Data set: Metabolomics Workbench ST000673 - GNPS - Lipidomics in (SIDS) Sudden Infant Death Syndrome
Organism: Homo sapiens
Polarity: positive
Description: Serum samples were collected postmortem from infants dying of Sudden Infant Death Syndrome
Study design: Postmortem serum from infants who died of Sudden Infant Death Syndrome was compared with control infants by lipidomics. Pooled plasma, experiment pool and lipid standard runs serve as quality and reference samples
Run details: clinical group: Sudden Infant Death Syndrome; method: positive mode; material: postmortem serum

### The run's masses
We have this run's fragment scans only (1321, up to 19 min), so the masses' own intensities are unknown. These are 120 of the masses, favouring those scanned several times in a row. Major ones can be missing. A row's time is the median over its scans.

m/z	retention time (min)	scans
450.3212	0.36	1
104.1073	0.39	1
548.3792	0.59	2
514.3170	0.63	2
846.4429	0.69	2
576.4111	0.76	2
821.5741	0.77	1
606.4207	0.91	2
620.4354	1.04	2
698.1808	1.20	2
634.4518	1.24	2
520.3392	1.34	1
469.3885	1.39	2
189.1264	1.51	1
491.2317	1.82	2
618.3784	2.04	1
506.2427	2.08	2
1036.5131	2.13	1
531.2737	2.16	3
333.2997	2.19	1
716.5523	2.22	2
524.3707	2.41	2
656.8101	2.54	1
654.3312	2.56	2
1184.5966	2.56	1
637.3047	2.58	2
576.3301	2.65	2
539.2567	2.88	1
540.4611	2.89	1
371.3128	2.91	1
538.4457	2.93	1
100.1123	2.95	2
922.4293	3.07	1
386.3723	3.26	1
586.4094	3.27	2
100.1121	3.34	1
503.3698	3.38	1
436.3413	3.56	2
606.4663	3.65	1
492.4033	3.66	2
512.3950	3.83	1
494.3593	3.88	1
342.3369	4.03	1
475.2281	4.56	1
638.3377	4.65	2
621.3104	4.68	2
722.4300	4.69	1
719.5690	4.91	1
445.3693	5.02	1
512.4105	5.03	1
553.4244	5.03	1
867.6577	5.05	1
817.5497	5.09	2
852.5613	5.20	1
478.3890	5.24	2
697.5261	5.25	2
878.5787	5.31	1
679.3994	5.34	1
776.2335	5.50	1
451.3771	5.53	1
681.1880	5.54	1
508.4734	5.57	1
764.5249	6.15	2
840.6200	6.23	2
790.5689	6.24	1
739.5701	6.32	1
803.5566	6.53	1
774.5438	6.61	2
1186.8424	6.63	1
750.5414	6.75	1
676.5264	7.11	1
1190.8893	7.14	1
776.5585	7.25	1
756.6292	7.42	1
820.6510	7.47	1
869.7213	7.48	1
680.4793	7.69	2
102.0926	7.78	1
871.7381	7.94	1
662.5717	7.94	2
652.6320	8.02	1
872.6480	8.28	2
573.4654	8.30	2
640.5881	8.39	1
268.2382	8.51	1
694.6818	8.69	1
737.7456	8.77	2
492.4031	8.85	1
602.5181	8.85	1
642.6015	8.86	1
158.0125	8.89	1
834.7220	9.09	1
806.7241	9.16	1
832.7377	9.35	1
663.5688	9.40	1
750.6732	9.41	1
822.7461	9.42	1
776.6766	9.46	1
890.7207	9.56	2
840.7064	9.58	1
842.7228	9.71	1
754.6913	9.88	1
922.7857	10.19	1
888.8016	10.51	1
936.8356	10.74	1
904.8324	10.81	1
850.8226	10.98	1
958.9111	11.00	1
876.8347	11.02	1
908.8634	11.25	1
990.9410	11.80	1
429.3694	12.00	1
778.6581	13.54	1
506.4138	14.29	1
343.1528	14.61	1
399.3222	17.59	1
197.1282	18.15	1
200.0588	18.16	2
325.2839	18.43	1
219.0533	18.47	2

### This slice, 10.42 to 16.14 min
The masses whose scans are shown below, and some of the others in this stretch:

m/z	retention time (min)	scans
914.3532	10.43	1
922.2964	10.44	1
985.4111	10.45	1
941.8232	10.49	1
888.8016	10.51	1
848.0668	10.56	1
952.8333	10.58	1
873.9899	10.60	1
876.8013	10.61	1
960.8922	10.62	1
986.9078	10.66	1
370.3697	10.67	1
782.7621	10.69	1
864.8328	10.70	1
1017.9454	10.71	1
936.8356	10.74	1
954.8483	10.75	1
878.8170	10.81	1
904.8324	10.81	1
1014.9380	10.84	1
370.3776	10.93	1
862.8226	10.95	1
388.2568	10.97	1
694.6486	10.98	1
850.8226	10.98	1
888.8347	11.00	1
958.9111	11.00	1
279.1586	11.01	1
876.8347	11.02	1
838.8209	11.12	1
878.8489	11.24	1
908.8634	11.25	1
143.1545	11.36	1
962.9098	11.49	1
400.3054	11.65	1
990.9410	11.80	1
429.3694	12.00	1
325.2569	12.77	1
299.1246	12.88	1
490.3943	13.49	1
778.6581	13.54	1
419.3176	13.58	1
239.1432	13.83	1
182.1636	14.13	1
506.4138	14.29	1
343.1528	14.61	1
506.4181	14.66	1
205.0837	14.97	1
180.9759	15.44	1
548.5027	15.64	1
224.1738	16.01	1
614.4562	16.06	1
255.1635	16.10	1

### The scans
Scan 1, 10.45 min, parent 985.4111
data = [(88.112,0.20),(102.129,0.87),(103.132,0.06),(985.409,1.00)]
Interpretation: By mass alone: 102.129 C6H16N+, 88.112 C5H14N+. No confident formula. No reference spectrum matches.

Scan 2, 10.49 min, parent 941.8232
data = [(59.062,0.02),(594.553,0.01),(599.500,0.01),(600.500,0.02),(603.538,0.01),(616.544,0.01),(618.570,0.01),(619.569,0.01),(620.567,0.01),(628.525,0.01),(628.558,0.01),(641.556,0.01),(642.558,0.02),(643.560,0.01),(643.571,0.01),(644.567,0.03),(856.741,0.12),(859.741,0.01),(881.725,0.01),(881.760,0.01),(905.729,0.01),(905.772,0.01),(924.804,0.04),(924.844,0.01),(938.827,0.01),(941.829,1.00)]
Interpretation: Ion formula probably C59H109N2O6+. This ion alone may not settle the call. Confidence 0.74.
Peaks: 941.829 C59H109N2O6+ precursor; 924.804 C59H106NO6+ (NH3 lost); 881.760 C57H101O6+ (C2H8N2 lost); 643.560 C37H75N2O6+; 642.558 C42H74O4+•; 620.567 C42H72N2O+•; 616.544 C40H72O4+•; 600.500 C38H66NO4+

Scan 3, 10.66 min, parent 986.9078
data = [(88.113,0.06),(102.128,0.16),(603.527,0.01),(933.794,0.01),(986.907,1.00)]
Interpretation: Ion formula probably C63H120NO6+. Confidence 0.80. Class: Glycerolipids.

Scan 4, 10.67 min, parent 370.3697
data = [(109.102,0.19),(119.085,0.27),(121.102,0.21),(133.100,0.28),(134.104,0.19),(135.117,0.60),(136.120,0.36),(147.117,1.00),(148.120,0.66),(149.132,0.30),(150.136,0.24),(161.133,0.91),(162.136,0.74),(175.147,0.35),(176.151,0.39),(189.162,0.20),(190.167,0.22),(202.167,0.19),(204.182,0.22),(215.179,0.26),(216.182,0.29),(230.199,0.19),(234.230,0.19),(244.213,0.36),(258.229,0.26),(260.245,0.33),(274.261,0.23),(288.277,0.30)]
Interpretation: By mass alone: 161.133 C12H17+, 149.132 C11H17+, 147.117 C11H15+, 135.117 C10H15+, 133.100 C10H13+, 121.102 C9H13+, 119.085 C9H11+, 109.102 C8H13+. No confident formula. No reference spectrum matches.

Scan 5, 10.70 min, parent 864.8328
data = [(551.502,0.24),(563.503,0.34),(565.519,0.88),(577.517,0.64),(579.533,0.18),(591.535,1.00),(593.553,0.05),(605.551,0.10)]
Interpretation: Ion formula probably C55H110NO5+.

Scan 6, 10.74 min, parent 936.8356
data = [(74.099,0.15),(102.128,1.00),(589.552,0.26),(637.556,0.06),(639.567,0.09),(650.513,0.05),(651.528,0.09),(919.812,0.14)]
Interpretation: Ion formula probably C61H110NO5+. This ion alone may not settle the call. Confidence 0.89.
Peaks: 919.812 C61H107O5+ (NH3 lost); 637.556 C43H73O3+; 589.552 C39H73O3+; 102.128 C6H16N+

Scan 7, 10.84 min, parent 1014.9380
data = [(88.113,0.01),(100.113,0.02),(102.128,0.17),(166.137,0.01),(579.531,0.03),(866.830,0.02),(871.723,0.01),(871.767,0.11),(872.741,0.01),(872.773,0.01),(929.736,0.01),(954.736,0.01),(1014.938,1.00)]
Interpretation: Ion formula probably C65H124NO6+. Confidence 0.79.
Peaks: 1014.938 C65H124NO6+ precursor; 866.830 C58H108NO3+ (C7H16O3 lost); 579.531 C37H71O4+

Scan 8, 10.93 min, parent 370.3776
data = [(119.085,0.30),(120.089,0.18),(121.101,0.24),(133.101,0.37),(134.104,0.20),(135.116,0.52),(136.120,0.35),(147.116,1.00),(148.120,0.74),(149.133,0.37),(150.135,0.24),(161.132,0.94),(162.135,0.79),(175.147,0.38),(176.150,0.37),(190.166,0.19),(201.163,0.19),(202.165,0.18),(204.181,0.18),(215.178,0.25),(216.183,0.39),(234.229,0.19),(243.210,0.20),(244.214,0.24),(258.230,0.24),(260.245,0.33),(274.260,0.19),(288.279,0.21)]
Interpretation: By mass alone: 161.132 C12H17+, 149.133 C11H17+, 147.116 C11H15+, 133.101 C10H13+, 121.101 C9H13+, 119.085 C9H11+. No confident formula. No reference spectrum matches.

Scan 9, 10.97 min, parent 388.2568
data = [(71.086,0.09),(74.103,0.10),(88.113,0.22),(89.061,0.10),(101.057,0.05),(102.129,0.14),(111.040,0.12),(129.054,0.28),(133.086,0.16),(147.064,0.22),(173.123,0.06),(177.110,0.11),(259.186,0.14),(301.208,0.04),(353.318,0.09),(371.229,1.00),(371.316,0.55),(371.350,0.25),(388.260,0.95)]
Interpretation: Mass differences fit NH3 to 371.229. By mass alone: 88.113 C5H14N+, 71.086 C5H11+. No confident formula. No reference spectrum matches.

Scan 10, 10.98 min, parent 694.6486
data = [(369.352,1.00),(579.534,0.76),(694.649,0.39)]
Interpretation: Ion formula probably C47H84NO2+. Confidence 0.78. Class: Steroids and steroid derivatives.
Peaks: 694.649 C47H84NO2+ precursor; 579.534 C40H69NO+•; 369.352 C27H45+

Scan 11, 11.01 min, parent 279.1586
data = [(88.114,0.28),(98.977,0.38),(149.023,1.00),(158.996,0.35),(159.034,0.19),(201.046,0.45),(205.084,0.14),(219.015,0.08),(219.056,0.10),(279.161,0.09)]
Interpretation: Probably not a sample metabolite as such: calcium adduct ion, CaC10H27N2O4+. Confidence 0.73.

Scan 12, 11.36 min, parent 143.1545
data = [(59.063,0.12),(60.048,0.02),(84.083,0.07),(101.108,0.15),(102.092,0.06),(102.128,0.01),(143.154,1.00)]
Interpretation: C8H19N2+; most likely C8H18N2 as [M+H]+. No structure assigned.

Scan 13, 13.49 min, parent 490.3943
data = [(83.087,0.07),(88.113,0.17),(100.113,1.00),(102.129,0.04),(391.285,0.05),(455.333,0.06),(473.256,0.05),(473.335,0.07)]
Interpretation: By mass alone: 100.113 C6H14N+, 88.113 C5H14N+. No confident formula. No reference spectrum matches.

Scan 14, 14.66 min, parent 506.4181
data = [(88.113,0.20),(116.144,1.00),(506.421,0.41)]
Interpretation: By mass alone: 116.144 C7H18N+. Formula candidates: C31H56NO4+, score 0.24. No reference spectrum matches.

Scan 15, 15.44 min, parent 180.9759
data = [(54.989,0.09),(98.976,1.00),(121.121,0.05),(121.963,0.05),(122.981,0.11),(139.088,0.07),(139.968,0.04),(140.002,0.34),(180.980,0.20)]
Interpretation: Likely inorganic or metal-containing ion. Confidence 0.80.

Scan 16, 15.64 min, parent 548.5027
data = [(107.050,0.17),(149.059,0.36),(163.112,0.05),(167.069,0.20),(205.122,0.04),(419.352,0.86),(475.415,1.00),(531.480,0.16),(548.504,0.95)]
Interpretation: [M+NH4]+ of C35H62O3; a weak lead is Irganox 1076, CCCCCCCCCCCCCCCCCCOC(=O)CCc1cc(C(C)(C)C)c(O)c(C(C)(C)C)c1 or something close to it. Confidence 0.54. Class: Fatty Acyls.
Peaks: 548.504 C35H66NO3+ precursor; 531.480 C35H63O3+ (NH3 lost); 475.415 C31H55O3+ (C4H11N lost); 419.352 C27H47O3+ (C8H19N lost); 205.122 C13H17O2+; 167.069 C9H11O3+; 163.112 C11H15O+; 149.059 C9H9O2+; 107.050 C7H7O+

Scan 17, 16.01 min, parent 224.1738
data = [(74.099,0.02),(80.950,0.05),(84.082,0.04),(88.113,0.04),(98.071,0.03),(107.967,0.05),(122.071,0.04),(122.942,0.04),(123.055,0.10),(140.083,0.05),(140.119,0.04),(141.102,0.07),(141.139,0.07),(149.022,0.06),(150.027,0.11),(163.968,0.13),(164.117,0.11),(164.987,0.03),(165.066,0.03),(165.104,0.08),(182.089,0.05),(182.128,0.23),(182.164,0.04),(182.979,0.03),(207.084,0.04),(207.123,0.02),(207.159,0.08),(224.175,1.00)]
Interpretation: Mass differences fit C2H2O to 182.164, C3H6 to 182.128. By mass alone: 141.139 C8H17N2+, 122.071 C6H8N3+. No confident formula. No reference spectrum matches.

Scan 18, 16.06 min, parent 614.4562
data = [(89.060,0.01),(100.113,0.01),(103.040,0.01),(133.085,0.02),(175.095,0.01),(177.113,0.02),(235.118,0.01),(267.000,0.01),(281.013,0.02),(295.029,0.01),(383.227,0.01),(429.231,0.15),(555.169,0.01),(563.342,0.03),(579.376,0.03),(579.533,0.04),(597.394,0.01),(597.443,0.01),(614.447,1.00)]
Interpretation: By mass alone: 103.040 C4H7O3+, 100.113 C6H14N+, 89.060 C4H9O2+. No confident formula. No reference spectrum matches.

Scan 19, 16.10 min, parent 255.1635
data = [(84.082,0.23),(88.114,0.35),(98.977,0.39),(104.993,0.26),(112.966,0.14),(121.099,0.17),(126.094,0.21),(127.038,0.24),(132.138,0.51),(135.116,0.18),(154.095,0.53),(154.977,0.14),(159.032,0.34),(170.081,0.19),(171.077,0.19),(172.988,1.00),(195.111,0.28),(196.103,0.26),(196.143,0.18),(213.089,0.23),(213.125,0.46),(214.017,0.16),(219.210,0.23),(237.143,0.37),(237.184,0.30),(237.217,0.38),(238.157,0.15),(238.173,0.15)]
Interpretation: By mass alone: 135.116 C10H15+, 84.082 C5H10N+. Often a marker: 84.082 (lysine or pipecolate immonium); isomers are possible. No confident formula. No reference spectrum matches.

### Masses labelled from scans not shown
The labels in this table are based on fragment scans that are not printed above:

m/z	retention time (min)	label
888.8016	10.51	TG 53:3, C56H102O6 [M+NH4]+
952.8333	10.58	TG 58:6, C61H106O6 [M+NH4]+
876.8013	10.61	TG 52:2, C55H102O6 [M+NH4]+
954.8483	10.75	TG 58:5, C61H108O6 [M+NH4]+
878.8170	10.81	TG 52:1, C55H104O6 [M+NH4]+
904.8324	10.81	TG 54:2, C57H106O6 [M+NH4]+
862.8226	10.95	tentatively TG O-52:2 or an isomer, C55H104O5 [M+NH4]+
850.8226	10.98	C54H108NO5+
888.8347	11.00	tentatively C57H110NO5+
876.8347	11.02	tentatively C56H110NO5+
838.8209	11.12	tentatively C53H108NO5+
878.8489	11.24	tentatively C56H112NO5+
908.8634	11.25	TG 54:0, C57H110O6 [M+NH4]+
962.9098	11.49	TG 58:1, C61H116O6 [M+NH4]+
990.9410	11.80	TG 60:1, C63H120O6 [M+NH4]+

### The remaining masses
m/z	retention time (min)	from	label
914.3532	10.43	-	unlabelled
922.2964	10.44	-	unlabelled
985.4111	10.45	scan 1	unlabelled
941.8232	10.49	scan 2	tentatively C59H109N2O6+
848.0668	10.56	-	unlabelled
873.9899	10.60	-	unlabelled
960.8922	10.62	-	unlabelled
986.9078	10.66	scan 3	tentatively C63H120NO6+
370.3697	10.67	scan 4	unlabelled
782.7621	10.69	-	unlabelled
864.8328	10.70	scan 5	tentatively C55H110NO5+
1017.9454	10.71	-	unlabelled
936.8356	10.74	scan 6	tentatively C61H110NO5+
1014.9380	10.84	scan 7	tentatively C65H124NO6+
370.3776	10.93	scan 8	unlabelled
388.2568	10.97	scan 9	unlabelled
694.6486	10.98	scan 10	tentatively C47H84NO2+
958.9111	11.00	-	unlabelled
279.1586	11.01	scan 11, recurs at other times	probably a calcium adduct ion (perhaps background, or a peak's tail)
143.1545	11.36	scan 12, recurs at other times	probably C8H18N2 [M+H]+ (perhaps background, or a peak's tail)
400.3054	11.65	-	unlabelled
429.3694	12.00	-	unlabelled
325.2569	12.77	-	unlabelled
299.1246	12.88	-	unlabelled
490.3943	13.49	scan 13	unlabelled
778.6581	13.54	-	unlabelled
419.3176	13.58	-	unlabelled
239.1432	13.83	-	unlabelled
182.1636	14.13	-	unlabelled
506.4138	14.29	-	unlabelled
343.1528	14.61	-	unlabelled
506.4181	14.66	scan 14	unlabelled
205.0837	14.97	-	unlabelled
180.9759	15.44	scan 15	probably an inorganic or metal-containing ion
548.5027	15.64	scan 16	tentatively Irganox 1076 or an isomer, C35H62O3 [M+NH4]+, usually a lab contaminant
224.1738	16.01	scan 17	unlabelled
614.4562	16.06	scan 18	unlabelled
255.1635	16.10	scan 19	unlabelled